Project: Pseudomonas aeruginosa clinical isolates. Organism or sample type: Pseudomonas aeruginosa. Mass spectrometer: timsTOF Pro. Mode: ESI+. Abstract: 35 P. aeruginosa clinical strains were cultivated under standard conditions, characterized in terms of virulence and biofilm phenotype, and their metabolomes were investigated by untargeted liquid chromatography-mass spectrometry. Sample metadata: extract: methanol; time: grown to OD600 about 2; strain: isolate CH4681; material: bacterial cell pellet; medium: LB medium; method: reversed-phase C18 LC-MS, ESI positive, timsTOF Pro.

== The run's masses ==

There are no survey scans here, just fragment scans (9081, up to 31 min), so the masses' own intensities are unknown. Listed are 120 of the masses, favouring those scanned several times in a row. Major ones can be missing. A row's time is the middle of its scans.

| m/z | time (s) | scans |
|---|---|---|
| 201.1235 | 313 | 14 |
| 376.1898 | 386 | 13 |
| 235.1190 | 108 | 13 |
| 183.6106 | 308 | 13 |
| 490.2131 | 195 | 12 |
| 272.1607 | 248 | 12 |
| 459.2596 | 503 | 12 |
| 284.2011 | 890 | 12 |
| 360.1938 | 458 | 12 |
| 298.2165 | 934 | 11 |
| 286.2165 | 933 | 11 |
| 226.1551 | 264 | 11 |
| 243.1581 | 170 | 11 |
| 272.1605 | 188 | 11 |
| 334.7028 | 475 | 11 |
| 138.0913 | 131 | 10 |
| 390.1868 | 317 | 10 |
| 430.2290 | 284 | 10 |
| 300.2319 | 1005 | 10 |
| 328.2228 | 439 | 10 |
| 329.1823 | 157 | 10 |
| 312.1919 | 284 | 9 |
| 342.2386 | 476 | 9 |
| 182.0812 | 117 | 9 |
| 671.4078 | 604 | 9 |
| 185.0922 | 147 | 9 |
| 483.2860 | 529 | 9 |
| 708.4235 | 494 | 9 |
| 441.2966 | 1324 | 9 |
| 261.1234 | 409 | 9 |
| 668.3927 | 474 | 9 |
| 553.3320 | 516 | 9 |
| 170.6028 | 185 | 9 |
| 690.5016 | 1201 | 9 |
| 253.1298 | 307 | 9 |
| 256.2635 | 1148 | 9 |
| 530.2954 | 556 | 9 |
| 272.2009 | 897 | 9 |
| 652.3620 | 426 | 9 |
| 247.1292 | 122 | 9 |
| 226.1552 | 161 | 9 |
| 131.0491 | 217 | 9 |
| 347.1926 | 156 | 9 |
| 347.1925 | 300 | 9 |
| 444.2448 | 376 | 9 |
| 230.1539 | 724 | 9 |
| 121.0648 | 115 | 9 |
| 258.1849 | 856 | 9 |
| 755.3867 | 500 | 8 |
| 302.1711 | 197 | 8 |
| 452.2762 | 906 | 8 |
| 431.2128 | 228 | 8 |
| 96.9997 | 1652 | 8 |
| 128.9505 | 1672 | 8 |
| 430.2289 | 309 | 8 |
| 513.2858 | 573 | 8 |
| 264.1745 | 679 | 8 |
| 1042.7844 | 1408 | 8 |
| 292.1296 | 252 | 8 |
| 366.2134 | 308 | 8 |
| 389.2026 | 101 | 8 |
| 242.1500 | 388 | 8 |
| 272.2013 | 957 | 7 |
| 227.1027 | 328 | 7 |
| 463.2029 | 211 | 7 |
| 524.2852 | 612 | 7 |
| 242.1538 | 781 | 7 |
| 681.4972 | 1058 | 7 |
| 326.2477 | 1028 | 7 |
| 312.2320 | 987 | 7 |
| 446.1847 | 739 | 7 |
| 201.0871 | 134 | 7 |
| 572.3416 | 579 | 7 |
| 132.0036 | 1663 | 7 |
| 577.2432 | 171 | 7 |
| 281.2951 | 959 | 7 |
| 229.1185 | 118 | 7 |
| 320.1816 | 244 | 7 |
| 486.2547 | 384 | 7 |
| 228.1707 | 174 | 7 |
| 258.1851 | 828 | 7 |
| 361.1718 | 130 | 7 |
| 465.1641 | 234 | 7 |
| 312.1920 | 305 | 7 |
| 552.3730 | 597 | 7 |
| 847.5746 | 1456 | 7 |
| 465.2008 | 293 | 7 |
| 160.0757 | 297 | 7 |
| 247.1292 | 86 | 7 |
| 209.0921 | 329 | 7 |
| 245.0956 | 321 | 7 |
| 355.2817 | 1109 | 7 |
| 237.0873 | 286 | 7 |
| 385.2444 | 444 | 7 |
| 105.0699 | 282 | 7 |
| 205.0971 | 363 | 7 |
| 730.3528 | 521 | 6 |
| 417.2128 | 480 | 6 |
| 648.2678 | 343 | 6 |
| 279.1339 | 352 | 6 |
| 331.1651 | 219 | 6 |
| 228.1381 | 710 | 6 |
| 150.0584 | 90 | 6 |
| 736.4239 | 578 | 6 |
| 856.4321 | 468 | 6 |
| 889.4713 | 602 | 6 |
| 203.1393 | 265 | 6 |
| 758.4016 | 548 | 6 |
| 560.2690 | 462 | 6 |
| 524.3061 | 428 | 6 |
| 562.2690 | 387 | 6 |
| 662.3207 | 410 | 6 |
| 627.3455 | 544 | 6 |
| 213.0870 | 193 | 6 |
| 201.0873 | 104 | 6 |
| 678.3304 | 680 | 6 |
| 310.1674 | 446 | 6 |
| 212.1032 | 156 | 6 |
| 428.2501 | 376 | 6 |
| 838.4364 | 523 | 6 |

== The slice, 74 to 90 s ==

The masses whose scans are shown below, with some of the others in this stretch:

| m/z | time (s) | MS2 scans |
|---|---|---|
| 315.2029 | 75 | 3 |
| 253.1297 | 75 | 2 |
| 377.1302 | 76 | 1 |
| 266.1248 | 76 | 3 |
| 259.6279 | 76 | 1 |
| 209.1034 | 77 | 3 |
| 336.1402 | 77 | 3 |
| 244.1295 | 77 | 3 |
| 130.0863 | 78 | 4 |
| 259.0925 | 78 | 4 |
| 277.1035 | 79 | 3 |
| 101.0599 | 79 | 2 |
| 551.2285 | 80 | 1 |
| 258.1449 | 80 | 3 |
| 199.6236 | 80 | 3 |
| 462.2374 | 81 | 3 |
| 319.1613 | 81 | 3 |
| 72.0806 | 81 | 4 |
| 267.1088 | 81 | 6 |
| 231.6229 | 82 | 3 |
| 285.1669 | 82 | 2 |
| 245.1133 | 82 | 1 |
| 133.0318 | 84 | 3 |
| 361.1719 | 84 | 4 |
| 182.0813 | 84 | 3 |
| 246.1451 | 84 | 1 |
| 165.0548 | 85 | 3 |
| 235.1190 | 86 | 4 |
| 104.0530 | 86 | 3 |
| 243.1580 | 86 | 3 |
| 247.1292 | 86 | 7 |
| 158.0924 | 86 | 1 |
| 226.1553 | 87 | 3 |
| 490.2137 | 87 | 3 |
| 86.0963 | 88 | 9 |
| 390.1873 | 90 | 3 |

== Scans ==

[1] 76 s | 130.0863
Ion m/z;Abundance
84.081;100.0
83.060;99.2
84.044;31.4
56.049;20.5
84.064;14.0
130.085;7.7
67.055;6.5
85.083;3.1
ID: C6H12NO2+; most likely C6H11NO2 as [M+H]+. No structure assigned. (p = 0.99).
Annotated peaks: 130.085: precursor | 84.081: C5H10N+ (CH2O2 lost) | 84.044: C4H6NO+ (C2H6O lost) | 67.055: C5H7+ (CH5NO2 lost) | 56.049: C3H6N+ (C3H6O2 lost)
Ranked candidates for C6H11NO2 [M+H]+: Pipecolic acid, O=C(O)C1CCCCN1 0.35 | 2-iminohexanoic acid, CCCCC(=N)C(=O)O 0.05 | 2-imino-3-methylpentanoic acid, CCC(C)C(=N)C(=O)O 0.04 | none of these 0.56

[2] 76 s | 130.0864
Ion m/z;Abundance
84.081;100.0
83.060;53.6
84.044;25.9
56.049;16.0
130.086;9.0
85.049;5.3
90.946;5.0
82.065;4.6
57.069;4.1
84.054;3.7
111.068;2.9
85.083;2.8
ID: C6H12NO2+; most likely C6H11NO2 as [M+H]+. No structure assigned. (p = 0.98).
Annotated peaks: 130.086: precursor | 84.081: C5H10N+ (CH2O2 lost) | 84.044: C4H6NO+ (C2H6O lost) | 82.065: C5H8N+ (CH4O2 lost) | 57.069: C4H9+ (C2H3NO2 lost) | 56.049: C3H6N+ (C3H6O2 lost)
Ranked candidates for C6H11NO2 [M+H]+: Pipecolic acid, O=C(O)C1CCCCN1 0.34 | 2-iminohexanoic acid, CCCCC(=N)C(=O)O 0.05 | 2-imino-3-methylpentanoic acid, CCC(C)C(=N)C(=O)O 0.04 | none of these 0.57

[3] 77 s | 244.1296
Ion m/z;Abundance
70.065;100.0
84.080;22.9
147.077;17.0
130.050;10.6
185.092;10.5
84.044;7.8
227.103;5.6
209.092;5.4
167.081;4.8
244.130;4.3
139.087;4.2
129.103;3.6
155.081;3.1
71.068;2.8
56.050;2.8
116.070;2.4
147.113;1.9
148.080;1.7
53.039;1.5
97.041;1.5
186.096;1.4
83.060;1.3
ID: Composition C10H18N3O4+; not identified further. (p = 1.00). Class: Carboxylic acids and derivatives. May be an in-source fragment.
Annotated peaks: 244.130: precursor | 227.103: C10H15N2O4+ (NH3 lost) | 209.092: C10H13N2O3+ (H2O + NH3 lost) | 185.092: C8H13N2O3+ (C2H5NO lost) | 167.081: C8H11N2O2+ (C2H7NO2 lost) | 147.077: C5H11N2O3+ (C5H7NO lost) | 139.087: C7H11N2O+ (C3H7NO3 lost) | 130.050: C5H8NO3+ (C5H10N2O lost) | 84.080: C5H10N+ (C5H8N2O4 lost) | 84.044: C4H6NO+ (C6H12N2O3 lost) | 70.065: C4H8N+ (C6H10N2O4 lost)

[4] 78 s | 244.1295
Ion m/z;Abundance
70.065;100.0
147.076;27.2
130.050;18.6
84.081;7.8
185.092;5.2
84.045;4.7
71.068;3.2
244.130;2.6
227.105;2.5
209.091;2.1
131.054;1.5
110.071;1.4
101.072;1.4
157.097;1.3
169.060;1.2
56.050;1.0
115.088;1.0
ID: Composition C10H18N3O4+; not identified further. (p = 1.00). Class: Carboxylic acids and derivatives. May be an in-source fragment.
Annotated peaks: 244.130: precursor | 185.092: C8H13N2O3+ (C2H5NO lost) | 147.076: C5H11N2O3+ (C5H7NO lost) | 130.050: C5H8NO3+ (C5H10N2O lost) | 84.081: C5H10N+ (C5H8N2O4 lost) | 84.045: C4H6NO+ (C6H12N2O3 lost) | 70.065: C4H8N+ (C6H10N2O4 lost)

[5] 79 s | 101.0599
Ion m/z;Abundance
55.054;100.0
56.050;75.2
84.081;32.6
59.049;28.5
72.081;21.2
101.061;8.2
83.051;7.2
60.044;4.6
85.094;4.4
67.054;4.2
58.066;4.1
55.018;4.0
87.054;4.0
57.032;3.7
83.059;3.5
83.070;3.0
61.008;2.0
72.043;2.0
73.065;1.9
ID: Neutral losses: C2H2O to 59.049, CH2O2 to 55.054. Small ions: 59.049 C3H7O+, 56.050 C3H6N+, 55.054 C4H7+.

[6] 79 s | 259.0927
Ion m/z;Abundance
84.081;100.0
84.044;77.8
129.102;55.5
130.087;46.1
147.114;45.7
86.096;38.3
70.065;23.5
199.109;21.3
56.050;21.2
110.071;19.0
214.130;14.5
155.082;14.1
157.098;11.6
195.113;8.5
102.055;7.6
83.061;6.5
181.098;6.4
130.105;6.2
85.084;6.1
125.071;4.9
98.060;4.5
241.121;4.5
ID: Best ion formula, uncertain: C10H15N2O6+. This scan alone may not settle the call. (p = 0.81).
Annotated peaks: 181.098: C9H13N2O2+ (CH2O4 lost) | 155.082: C7H11N2O2+ (C3H4O4 lost) | 130.087: C6H12NO2+ (C4H3NO4 lost) | 129.102: C6H13N2O+ (C4H2O5 lost) | 125.071: C6H9N2O+ (C4H6O5 lost) | 102.055: C4H8NO2+ (C6H7NO4 lost) | 98.060: C5H8NO+ (C5H7NO5 lost) | 86.096: C5H12N+ (C5H3NO6 lost) | 84.081: C5H10N+ (C5H5NO6 lost) | 84.044: C4H6NO+ (C6H9NO5 lost) | 83.061: C4H7N2+ (C6H8O6 lost) | 70.065: C4H8N+ (C6H7NO6 lost) | 56.050: C3H6N+
Ranked candidates: O=C(O)CCC1N=C(O)C(CCC(=O)O)N=C1O as [M+H]+ 0.10 | PyroGlu-Glu, O=C(O)CCC(NC(=O)C1CCC(=O)N1)C(=O)O as [M+H]+ 0.06 | .gamma.-Glutamyl-L-glutamic Acid, NC(CCC(=O)NC(CCC(=O)O)C(=O)O)C(=O)O as [M+H-H2O]+ 0.04 | none of these 0.80

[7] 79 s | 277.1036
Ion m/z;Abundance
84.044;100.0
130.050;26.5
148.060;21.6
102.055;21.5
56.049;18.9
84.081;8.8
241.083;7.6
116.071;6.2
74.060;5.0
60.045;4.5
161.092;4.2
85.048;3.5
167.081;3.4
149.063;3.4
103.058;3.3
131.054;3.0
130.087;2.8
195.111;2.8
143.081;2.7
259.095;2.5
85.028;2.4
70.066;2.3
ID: Tentatively Glu-glu, NC(CCC(=O)O)C(=O)NC(CCC(=O)O)C(=O)O or a related isomer (C10H16N2O7, [M+H]+). (p = 0.67).
Annotated peaks: 241.083: C10H13N2O5+ (2 H2O lost) | 161.092: C6H13N2O3+ (C4H4O4 lost) | 148.060: C5H10NO4+ (C5H7NO3 lost) | 130.050: C5H8NO3+ (C5H9NO4 lost) | 116.071: C5H10NO2+ (C5H7NO5 lost) | 102.055: C4H8NO2+ (C6H9NO5 lost) | 84.081: C5H10N+ (C5H7NO7 lost) | 84.044: C4H6NO+ (C6H11NO6 lost) | 74.060: C3H8NO+ | 60.045: C2H6NO+ | 56.049: C3H6N+

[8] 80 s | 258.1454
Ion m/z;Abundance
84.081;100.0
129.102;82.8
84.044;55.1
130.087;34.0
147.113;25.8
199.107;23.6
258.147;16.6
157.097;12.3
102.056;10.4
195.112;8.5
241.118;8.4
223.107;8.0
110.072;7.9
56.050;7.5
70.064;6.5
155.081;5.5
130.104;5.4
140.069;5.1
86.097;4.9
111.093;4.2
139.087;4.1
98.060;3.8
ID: Composition C11H20N3O4+; not identified further. (p = 1.00). Class: Carboxylic acids and derivatives.
Annotated peaks: 258.147: precursor | 241.118: C11H17N2O4+ (NH3 lost) | 223.107: C11H15N2O3+ (H2O + NH3 lost) | 199.107: C9H15N2O3+ (C2H5NO lost) | 195.112: C10H15N2O2+ (CH5NO2 lost) | 157.097: C7H13N2O2+ (C4H7NO2 lost) | 155.081: C7H11N2O2+ (C4H9NO2 lost) | 147.113: C6H15N2O2+ (C5H5NO2 lost) | 139.087: C7H11N2O+ (C4H9NO3 lost) | 130.087: C6H12NO2+ (C5H8N2O2 lost) | 129.102: C6H13N2O+ (C5H7NO3 lost) | 110.072: C5H8N3+ (C6H12O4 lost) | 86.097: C5H12N+ (C6H8N2O4 lost) | 84.081: C5H10N+ (C6H10N2O4 lost) | 84.044: C4H6NO+ (C7H14N2O3 lost) | 70.064: C4H8N+ (C7H12N2O4 lost) | 56.050: C3H6N+

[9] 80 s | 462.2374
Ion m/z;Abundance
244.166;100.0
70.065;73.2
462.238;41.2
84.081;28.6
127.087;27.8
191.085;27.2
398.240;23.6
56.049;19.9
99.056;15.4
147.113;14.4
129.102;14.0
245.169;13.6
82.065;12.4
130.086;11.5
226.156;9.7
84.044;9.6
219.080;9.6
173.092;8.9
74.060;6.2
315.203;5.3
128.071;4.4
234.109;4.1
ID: C19H36N5O6S+; most likely C19H35N5O6S as [M+H]+. No structure assigned. (p = 0.94). Class: Polypeptides.
Annotated peaks: 462.238: precursor | 398.240: C18H32N5O5+ (CH4OS lost) | 315.203: C14H27N4O4+ (C5H9NO2S lost) | 244.166: C11H22N3O3+ | 226.156: C11H20N3O2+ | 173.092: C7H13N2O3+ | 147.113: C6H15N2O2+ | 130.086: C6H12NO2+ | 129.102: C6H13N2O+ | 128.071: C6H10NO2+ | 127.087: C6H11N2O+ | 99.056: C4H7N2O+ | 84.081: C5H10N+ | 84.044: C4H6NO+ | 82.065: C5H8N+ | 74.060: C3H8NO+ | 70.065: C4H8N+ | 56.049: C3H6N+
Ranked candidates for C19H35N5O6S [M+H]+: CC(NC(=O)C(N)CCS(C)=O)C(=O)N1CCCC1C(=O)NC(CCCCN)C(=O)O (in silico) 0.13 | none of these 0.87

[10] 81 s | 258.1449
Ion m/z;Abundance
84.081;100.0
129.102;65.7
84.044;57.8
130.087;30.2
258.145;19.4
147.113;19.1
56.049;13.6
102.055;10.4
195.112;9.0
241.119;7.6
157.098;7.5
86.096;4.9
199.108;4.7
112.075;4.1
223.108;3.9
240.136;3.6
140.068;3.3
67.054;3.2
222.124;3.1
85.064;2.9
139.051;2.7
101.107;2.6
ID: Composition C11H20N3O4+; not identified further. (p = 1.00). Class: Carboxylic acids and derivatives.
Annotated peaks: 258.145: precursor | 241.119: C11H17N2O4+ (NH3 lost) | 199.108: C9H15N2O3+ (C2H5NO lost) | 195.112: C10H15N2O2+ (CH5NO2 lost) | 157.098: C7H13N2O2+ (C4H7NO2 lost) | 147.113: C6H15N2O2+ (C5H5NO2 lost) | 130.087: C6H12NO2+ (C5H8N2O2 lost) | 129.102: C6H13N2O+ (C5H7NO3 lost) | 112.075: C6H10NO+ (C5H10N2O3 lost) | 102.055: C4H8NO2+ (C7H12N2O2 lost) | 86.096: C5H12N+ (C6H8N2O4 lost) | 84.081: C5H10N+ (C6H10N2O4 lost) | 84.044: C4H6NO+ (C7H14N2O3 lost) | 56.049: C3H6N+

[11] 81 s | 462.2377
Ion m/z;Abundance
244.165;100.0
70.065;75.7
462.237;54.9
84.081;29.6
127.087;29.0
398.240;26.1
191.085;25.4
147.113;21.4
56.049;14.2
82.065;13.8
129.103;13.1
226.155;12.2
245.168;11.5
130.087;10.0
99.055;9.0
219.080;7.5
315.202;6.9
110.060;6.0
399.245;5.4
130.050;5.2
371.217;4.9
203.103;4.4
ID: C19H36N5O6S+; most likely C19H35N5O6S as [M+H]+. No structure assigned. (p = 0.94). Class: Polypeptides.
Annotated peaks: 462.237: precursor | 398.240: C18H32N5O5+ (CH4OS lost) | 371.217: C18H31N2O6+ (CH5N3S lost) | 315.202: C14H27N4O4+ (C5H9NO2S lost) | 244.165: C11H22N3O3+ | 226.155: C11H20N3O2+ | 203.103: C8H15N2O4+ | 147.113: C6H15N2O2+ | 130.050: C5H8NO3+ | 129.103: C6H13N2O+ | 127.087: C6H11N2O+ | 110.060: C6H8NO+ | 99.055: C4H7N2O+ | 84.081: C5H10N+ | 82.065: C5H8N+ | 70.065: C4H8N+ | 56.049: C3H6N+
Ranked candidates for C19H35N5O6S [M+H]+: CC(NC(=O)C(N)CCS(C)=O)C(=O)N1CCCC1C(=O)NC(CCCCN)C(=O)O (in silico) 0.13 | none of these 0.87

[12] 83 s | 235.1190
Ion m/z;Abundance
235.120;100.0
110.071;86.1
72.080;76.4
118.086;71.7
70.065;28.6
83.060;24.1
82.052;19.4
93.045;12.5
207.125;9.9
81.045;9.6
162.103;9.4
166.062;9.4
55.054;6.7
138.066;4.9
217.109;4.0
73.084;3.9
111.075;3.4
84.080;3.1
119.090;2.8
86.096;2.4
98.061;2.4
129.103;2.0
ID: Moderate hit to Cyclo(his-pro), O=C1NC(Cc2cnc[nH]2)C(=O)N2CCCC12; C11H14N4O2 as [M+H]+. The formula is firmer than the structure. Compound class: Organic acids and derivatives / Carboxylic acids and derivatives.
Annotated peaks: 235.120: precursor | 217.109: C11H13N4O+ (H2O lost) | 207.125: C10H15N4O+ (CO lost) | 166.062: C7H8N3O2+ (C4H7N lost) | 162.103: C9H12N3+ (C2H3NO2 lost) | 138.066: C6H8N3O+ (C5H7NO lost) | 110.071: C5H8N3+ (C6H7NO2 lost) | 98.061: C5H8NO+ (C6H7N3O lost) | 93.045: C5H5N2+ (C6H10N2O2 lost) | 83.060: C4H7N2+ (C7H8N2O2 lost) | 81.045: C4H5N2+ (C7H10N2O2 lost) | 70.065: C4H8N+ (C7H7N3O2 lost)

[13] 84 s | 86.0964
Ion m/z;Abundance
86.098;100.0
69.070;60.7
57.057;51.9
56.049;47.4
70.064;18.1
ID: Composition C5H12N+; not identified further. May be an in-source fragment. (p = 0.95).
Annotated peaks: 70.064: C4H8N+ (CH4 lost) | 69.070: C5H9+ (NH3 lost) | 56.049: C3H6N+ (C2H6 lost)

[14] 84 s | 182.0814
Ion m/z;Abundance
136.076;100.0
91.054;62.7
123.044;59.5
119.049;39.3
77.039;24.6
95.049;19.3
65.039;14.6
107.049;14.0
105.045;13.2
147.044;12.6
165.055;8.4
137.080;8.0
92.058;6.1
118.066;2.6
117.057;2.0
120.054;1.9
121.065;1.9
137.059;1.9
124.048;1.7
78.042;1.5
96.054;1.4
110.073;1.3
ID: Putatively Tyrosine (C9H11NO3, [M+H]+): C(c1ccc(O)cc1)C(N)C(=O)O.
Annotated peaks: 165.055: C9H9O3+ (NH3 lost) | 147.044: C9H7O2+ (H2O + NH3 lost) | 137.059: C8H9O2+ (CH3NO lost) | 136.076: C8H10NO+ tyrosine immonium | 123.044: C7H7O2+ (C2H5NO lost) | 121.065: C8H9O+ (CH3NO2 lost) | 119.049: C8H7O+ (CH5NO2 lost) | 118.066: C8H8N+ (CH2O2 + H2O lost) | 107.049: C7H7O+ hydroxybenzyl | 95.049: C6H7O+ from *c1ccc(O)cc1 | 91.054: C7H7+ benzyl/tropylium | 77.039: C6H5+ phenyl | 65.039: C5H5+ (C4H7NO3 lost)

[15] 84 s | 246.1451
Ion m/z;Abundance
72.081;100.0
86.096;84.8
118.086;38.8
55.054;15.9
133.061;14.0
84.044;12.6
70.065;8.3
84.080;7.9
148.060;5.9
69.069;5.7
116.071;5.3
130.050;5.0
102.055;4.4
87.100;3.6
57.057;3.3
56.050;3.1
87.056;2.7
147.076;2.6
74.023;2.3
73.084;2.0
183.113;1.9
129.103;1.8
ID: C10H20N3O4+; most likely C10H19N3O4 as [M+H]+. No structure assigned. (p = 0.97). Class: Carboxylic acids and derivatives.
Annotated peaks: 148.060: C5H10NO4+ (C5H10N2 lost) | 133.061: C4H9N2O3+ (C6H11NO lost) | 130.050: C5H8NO3+ (C5H12N2O lost) | 118.086: C5H12NO2+ (C5H8N2O2 lost) | 116.071: C5H10NO2+ (C5H10N2O2 lost) | 102.055: C4H8NO2+ (C6H12N2O2 lost) | 86.096: C5H12N+ (C5H8N2O4 lost) | 84.080: C5H10N+ (C5H10N2O4 lost) | 84.044: C4H6NO+ (C6H14N2O3 lost) | 72.081: C4H10N+ (C6H10N2O4 lost) | 70.065: C4H8N+ (C6H12N2O4 lost) | 69.069: C5H9+ (C5H11N3O4 lost) | 55.054: C4H7+ (C6H13N3O4 lost)

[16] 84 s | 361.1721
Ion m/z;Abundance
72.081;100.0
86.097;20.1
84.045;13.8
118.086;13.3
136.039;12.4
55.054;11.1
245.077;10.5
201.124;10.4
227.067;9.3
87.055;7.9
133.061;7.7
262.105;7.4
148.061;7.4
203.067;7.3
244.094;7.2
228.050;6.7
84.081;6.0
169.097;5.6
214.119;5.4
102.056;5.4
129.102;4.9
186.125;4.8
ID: C14H25N4O7+; most likely C14H24N4O7 as [M+H]+. No structure assigned. (p = 0.94).
Annotated peaks: 245.077: C9H13N2O6+ (C5H12N2O lost) | 244.094: C9H14N3O5+ (C5H11NO2 lost) | 228.050: C9H10NO6+ (C5H15N3O lost) | 227.067: C9H11N2O5+ (C5H14N2O2 lost) | 214.119: C9H16N3O3+ (C5H9NO4 lost) | 203.067: C7H11N2O5+ (C7H14N2O2 lost) | 201.124: C9H17N2O3+ (C5H8N2O4 lost) | 169.097: C8H13N2O2+ (C6H12N2O5 lost) | 136.039: C7H6NO2+ | 133.061: C4H9N2O3+ | 129.102: C6H13N2O+ | 118.086: C5H12NO2+ | 102.056: C4H8NO2+ | 87.055: C3H7N2O+ | 86.097: C5H12N+ | 84.081: C5H10N+ | 84.045: C4H6NO+ | 72.081: C4H10N+ | 55.054: C4H7+
Ranked candidates for C14H24N4O7 [M+H]+: Val-Asn-Glu, CC(C)C(N)C(=O)NC(CC(N)=O)C(=O)NC(CCC(=O)O)C(=O)O 0.45 | Val-Glu-Asn, CC(C)C(N)C(=O)NC(CCC(=O)O)C(=O)NC(CC(N)=O)C(=O)O 0.07 | none of these 0.48

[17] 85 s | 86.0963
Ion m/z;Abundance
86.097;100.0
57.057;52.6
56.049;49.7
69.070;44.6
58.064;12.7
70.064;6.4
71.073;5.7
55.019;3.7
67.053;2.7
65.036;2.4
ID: Composition C5H12N+; not identified further. May be an in-source fragment. (p = 1.00).
Annotated peaks: 86.097: precursor | 70.064: C4H8N+ (CH4 lost) | 69.070: C5H9+ (NH3 lost) | 58.064: C3H8N+ (C2H4 lost) | 56.049: C3H6N+ (C2H6 lost)

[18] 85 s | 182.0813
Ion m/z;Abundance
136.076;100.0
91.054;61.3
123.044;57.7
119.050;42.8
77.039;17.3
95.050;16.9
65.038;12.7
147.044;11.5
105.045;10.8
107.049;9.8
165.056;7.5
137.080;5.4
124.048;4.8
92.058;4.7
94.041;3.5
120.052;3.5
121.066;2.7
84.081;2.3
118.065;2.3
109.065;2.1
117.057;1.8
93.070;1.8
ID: Tyrosine, C9H11NO3, [M+H]+, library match (level 2). SMILES NC(Cc1ccc(O)cc1)C(=O)O.
Annotated peaks: 147.044: C9H7O2+ (H2O + NH3 lost) | 136.076: C8H10NO+ tyrosine immonium | 123.044: C7H7O2+ (C2H5NO lost) | 119.050: C8H7O+ (CH5NO2 lost) | 118.065: C8H8N+ (CH2O2 + H2O lost) | 109.065: C7H9O+ from *Cc1ccc(O)cc1 | 107.049: C7H7O+ hydroxybenzyl | 95.050: C6H7O+ from *c1ccc(O)cc1 | 93.070: C7H9+ (C2H3NO3 lost) | 91.054: C7H7+ benzyl/tropylium | 77.039: C6H5+ phenyl | 65.038: C5H5+ (C4H7NO3 lost)

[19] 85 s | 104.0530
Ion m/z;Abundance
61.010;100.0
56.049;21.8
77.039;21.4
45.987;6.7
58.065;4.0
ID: Composition C4H10NS+; not identified further. May be an in-source fragment. (p = 1.00).
Annotated peaks: 61.010: C2H5S+ (C2H5N lost) | 58.065: C3H8N+ (CH2S lost) | 56.049: C3H6N+ (CH4S lost)

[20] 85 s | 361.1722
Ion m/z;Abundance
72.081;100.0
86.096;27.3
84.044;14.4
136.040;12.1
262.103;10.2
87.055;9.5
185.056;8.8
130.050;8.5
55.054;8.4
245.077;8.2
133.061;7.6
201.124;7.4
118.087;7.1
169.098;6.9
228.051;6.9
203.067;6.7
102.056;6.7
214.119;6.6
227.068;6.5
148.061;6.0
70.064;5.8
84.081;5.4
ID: C14H25N4O7+; most likely C14H24N4O7 as [M+H]+. No structure assigned. (p = 0.95).
Annotated peaks: 262.103: C9H16N3O6+ (C5H9NO lost) | 245.077: C9H13N2O6+ (C5H12N2O lost) | 228.051: C9H10NO6+ (C5H15N3O lost) | 214.119: C9H16N3O3+ (C5H9NO4 lost) | 203.067: C7H11N2O5+ (C7H14N2O2 lost) | 201.124: C9H17N2O3+ (C5H8N2O4 lost) | 185.056: C7H9N2O4+ (C7H16N2O3 lost) | 169.098: C8H13N2O2+ (C6H12N2O5 lost) | 148.061: C5H10NO4+ | 136.040: C7H6NO2+ | 133.061: C4H9N2O3+ | 130.050: C5H8NO3+ | 118.087: C5H12NO2+ | 102.056: C4H8NO2+ | 87.055: C3H7N2O+ | 86.096: C5H12N+ | 84.081: C5H10N+ | 84.044: C4H6NO+ | 72.081: C4H10N+ | 70.064: C4H8N+ | 55.054: C4H7+
Ranked candidates for C14H24N4O7 [M+H]+: Val-Asn-Glu, CC(C)C(N)C(=O)NC(CC(N)=O)C(=O)NC(CCC(=O)O)C(=O)O 0.45 | Val-Glu-Asn, CC(C)C(N)C(=O)NC(CCC(=O)O)C(=O)NC(CC(N)=O)C(=O)O 0.07 | none of these 0.48

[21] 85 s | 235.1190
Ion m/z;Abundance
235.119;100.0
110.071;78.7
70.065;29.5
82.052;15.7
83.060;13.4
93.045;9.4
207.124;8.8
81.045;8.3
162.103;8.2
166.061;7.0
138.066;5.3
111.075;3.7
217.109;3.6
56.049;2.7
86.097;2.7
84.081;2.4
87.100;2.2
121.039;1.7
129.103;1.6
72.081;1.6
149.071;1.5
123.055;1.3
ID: Level 2: Cyclo(his-pro) | C11H14N4O2 | [M+H]+ | O=C1NC(Cc2cnc[nH]2)C(=O)N2CCCC12.
Annotated peaks: 235.119: precursor | 207.124: C10H15N4O+ (CO lost) | 166.061: C7H8N3O2+ (C4H7N lost) | 162.103: C9H12N3+ (C2H3NO2 lost) | 149.071: C8H9N2O+ (C3H6N2O lost) | 138.066: C6H8N3O+ (C5H7NO lost) | 123.055: C6H7N2O+ (C5H8N2O lost) | 121.039: C6H5N2O+ (C5H10N2O lost) | 110.071: C5H8N3+ (C6H7NO2 lost) | 93.045: C5H5N2+ (C6H10N2O2 lost) | 83.060: C4H7N2+ (C7H8N2O2 lost) | 81.045: C4H5N2+ (C7H10N2O2 lost) | 70.065: C4H8N+ (C7H7N3O2 lost) | 56.049: C3H6N+ (C8H9N3O2 lost)

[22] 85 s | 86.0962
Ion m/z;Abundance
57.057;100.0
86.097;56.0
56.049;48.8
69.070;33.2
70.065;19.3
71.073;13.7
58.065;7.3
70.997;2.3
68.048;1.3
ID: Composition C5H12N+; not identified further. May be an in-source fragment. (p = 0.95).
Annotated peaks: 86.097: precursor | 70.065: C4H8N+ (CH4 lost) | 69.070: C5H9+ (NH3 lost) | 58.065: C3H8N+ (C2H4 lost) | 56.049: C3H6N+ (C2H6 lost)

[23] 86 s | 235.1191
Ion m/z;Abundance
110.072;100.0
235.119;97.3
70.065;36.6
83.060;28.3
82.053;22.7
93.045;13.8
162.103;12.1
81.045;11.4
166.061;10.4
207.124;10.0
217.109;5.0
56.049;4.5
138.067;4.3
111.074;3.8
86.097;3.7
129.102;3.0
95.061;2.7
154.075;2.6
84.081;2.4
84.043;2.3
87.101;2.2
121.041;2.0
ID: [M+H]+ of Cyclo(his-pro) (C11H14N4O2); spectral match. O=C1NC(Cc2cnc[nH]2)C(=O)N2CCCC12.
Annotated peaks: 235.119: precursor | 217.109: C11H13N4O+ (H2O lost) | 207.124: C10H15N4O+ (CO lost) | 166.061: C7H8N3O2+ (C4H7N lost) | 162.103: C9H12N3+ (C2H3NO2 lost) | 138.067: C6H8N3O+ (C5H7NO lost) | 110.072: C5H8N3+ (C6H7NO2 lost) | 95.061: C5H7N2+ (C6H8N2O2 lost) | 93.045: C5H5N2+ (C6H10N2O2 lost) | 83.060: C4H7N2+ (C7H8N2O2 lost) | 81.045: C4H5N2+ (C7H10N2O2 lost) | 70.065: C4H8N+ (C7H7N3O2 lost) | 56.049: C3H6N+ (C8H9N3O2 lost)

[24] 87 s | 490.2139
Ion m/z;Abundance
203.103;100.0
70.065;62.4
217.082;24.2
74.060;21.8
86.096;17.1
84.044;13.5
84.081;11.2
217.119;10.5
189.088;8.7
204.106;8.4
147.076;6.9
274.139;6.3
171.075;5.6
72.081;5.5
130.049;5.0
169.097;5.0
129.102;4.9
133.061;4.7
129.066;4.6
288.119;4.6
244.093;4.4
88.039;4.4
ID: C19H32N5O10+; most likely C19H31N5O10 as [M+H]+. No structure assigned. (p = 0.95). Class: Polypeptides.
Annotated peaks: 288.119: C11H18N3O6+ | 274.139: C11H20N3O5+ | 244.093: C9H14N3O5+ | 217.119: C9H17N2O4+ | 217.082: C8H13N2O5+ | 203.103: C8H15N2O4+ | 189.088: C7H13N2O4+ | 171.075: C7H11N2O3+ | 169.097: C8H13N2O2+ | 147.076: C5H11N2O3+ | 133.061: C4H9N2O3+ | 130.049: C5H8NO3+ | 129.102: C6H13N2O+ | 129.066: C5H9N2O2+ | 88.039: C3H6NO2+ | 86.096: C5H12N+ | 84.081: C5H10N+ | 84.044: C4H6NO+ | 74.060: C3H8NO+ | 72.081: C4H10N+ | 70.065: C4H8N+

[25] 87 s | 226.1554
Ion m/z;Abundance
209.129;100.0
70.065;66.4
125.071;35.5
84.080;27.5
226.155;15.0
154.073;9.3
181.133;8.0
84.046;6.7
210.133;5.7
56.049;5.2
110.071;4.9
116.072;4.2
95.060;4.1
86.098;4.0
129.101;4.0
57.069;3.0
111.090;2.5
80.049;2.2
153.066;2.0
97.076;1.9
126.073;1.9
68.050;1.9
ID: C11H20N3O2+; most likely C11H19N3O2 as [M+H]+. No structure assigned. (p = 0.80).
Annotated peaks: 226.155: precursor | 209.129: C11H17N2O2+ (NH3 lost) | 181.133: C10H17N2O+ (CH3NO lost) | 125.071: C6H9N2O+ (C5H11NO lost) | 110.071: C5H8N3+ (C6H12O2 lost) | 95.060: C5H7N2+ (C6H13NO2 lost) | 84.080: C5H10N+ (C6H10N2O2 lost) | 70.065: C4H8N+ (C7H12N2O2 lost) | 56.049: C3H6N+ (C8H14N2O2 lost)

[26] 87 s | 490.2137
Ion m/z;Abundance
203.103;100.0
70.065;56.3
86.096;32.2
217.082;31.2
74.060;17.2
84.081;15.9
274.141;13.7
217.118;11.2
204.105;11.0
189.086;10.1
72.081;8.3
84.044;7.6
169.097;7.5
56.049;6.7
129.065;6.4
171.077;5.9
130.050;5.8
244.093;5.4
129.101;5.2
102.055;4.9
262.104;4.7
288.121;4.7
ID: C19H32N5O10+; most likely C19H31N5O10 as [M+H]+. No structure assigned. (p = 0.95). Class: Polypeptides.
Annotated peaks: 274.141: C11H20N3O5+ | 262.104: C9H16N3O6+ | 244.093: C9H14N3O5+ | 217.118: C9H17N2O4+ | 217.082: C8H13N2O5+ | 203.103: C8H15N2O4+ | 171.077: C7H11N2O3+ | 169.097: C8H13N2O2+ | 130.050: C5H8NO3+ | 129.065: C5H9N2O2+ | 102.055: C4H8NO2+ | 86.096: C5H12N+ | 84.081: C5H10N+ | 84.044: C4H6NO+ | 74.060: C3H8NO+ | 72.081: C4H10N+ | 70.065: C4H8N+ | 56.049: C3H6N+

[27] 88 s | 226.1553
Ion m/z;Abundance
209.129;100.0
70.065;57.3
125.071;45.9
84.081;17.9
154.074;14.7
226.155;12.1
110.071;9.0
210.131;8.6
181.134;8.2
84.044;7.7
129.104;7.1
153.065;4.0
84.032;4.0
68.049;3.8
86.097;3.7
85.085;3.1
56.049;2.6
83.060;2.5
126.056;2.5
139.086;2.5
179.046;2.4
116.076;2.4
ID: C11H20N3O2+; most likely C11H19N3O2 as [M+H]+. No structure assigned. (p = 0.80). Class: Carboxylic acids and derivatives.
Annotated peaks: 226.155: precursor | 209.129: C11H17N2O2+ (NH3 lost) | 181.134: C10H17N2O+ (CH3NO lost) | 154.074: C7H10N2O2+• | 153.065: C7H9N2O2+ (C4H11N lost) | 125.071: C6H9N2O+ (C5H11NO lost) | 110.071: C5H8N3+ (C6H12O2 lost) | 84.081: C5H10N+ (C6H10N2O2 lost) | 84.044: C4H6NO+ (C7H14N2O lost) | 70.065: C4H8N+ (C7H12N2O2 lost)

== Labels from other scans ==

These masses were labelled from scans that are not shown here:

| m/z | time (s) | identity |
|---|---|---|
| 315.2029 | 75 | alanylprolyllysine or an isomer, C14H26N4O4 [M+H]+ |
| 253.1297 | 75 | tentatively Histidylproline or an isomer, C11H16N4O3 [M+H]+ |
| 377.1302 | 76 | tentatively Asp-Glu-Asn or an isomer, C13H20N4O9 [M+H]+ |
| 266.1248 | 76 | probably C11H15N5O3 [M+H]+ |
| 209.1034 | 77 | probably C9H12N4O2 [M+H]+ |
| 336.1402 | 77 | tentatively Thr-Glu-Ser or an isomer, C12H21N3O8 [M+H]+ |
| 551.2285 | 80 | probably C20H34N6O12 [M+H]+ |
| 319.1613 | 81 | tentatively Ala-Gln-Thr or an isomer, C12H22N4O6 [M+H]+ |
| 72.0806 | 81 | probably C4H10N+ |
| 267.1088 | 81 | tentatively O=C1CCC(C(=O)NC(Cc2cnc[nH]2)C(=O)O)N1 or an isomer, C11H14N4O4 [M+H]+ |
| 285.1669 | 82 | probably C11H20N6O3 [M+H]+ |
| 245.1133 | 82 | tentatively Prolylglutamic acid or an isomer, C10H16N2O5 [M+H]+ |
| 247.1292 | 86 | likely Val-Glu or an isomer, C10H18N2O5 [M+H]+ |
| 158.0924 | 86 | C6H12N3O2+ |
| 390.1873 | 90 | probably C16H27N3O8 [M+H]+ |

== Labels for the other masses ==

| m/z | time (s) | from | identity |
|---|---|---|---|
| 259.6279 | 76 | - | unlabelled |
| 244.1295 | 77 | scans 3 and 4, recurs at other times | C10H18N3O4+ (perhaps background, or a peak's tail) |
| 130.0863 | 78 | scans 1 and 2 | probably C6H11NO2 [M+H]+ |
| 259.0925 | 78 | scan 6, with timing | probably [M+H-H2O]+ of the molecule that gives 277.1035 (tentatively Glu-glu or an isomer) |
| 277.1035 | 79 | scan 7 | tentatively Glu-glu or an isomer, C10H16N2O7 [M+H]+ |
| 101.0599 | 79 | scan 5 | unlabelled |
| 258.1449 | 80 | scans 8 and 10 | C11H20N3O4+ |
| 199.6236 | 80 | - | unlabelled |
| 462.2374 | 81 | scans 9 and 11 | probably C19H35N5O6S [M+H]+ |
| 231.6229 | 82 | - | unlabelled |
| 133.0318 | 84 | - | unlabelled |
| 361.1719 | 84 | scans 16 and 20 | probably C14H24N4O7 [M+H]+ |
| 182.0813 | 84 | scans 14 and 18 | putatively Tyrosine, C9H11NO3 [M+H]+ |
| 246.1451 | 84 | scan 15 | probably C10H19N3O4 [M+H]+ |
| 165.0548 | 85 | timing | probably [M+H-NH3]+ of the molecule that gives 182.0813 (putatively Tyrosine) |
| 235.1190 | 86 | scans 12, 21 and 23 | putatively Cyclo(his-pro), C11H14N4O2 [M+H]+ |
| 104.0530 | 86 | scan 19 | C4H10NS+ |
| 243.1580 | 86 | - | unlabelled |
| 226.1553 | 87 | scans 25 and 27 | probably C11H19N3O2 [M+H]+ |
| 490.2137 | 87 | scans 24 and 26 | probably C19H31N5O10 [M+H]+ |
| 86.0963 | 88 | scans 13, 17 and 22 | C5H12N+ |

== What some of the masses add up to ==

- At 79 s, 2 masses probably come from one molecule, tentatively Glu-glu or an isomer (C10H16N2O7): 277.1035 [M+H]+ and 259.0925 [M+H-H2O]+.
- At 84 s, 2 masses probably come from one molecule, putatively Tyrosine (C9H11NO3): 182.0813 [M+H]+ and 165.0548 [M+H-NH3]+.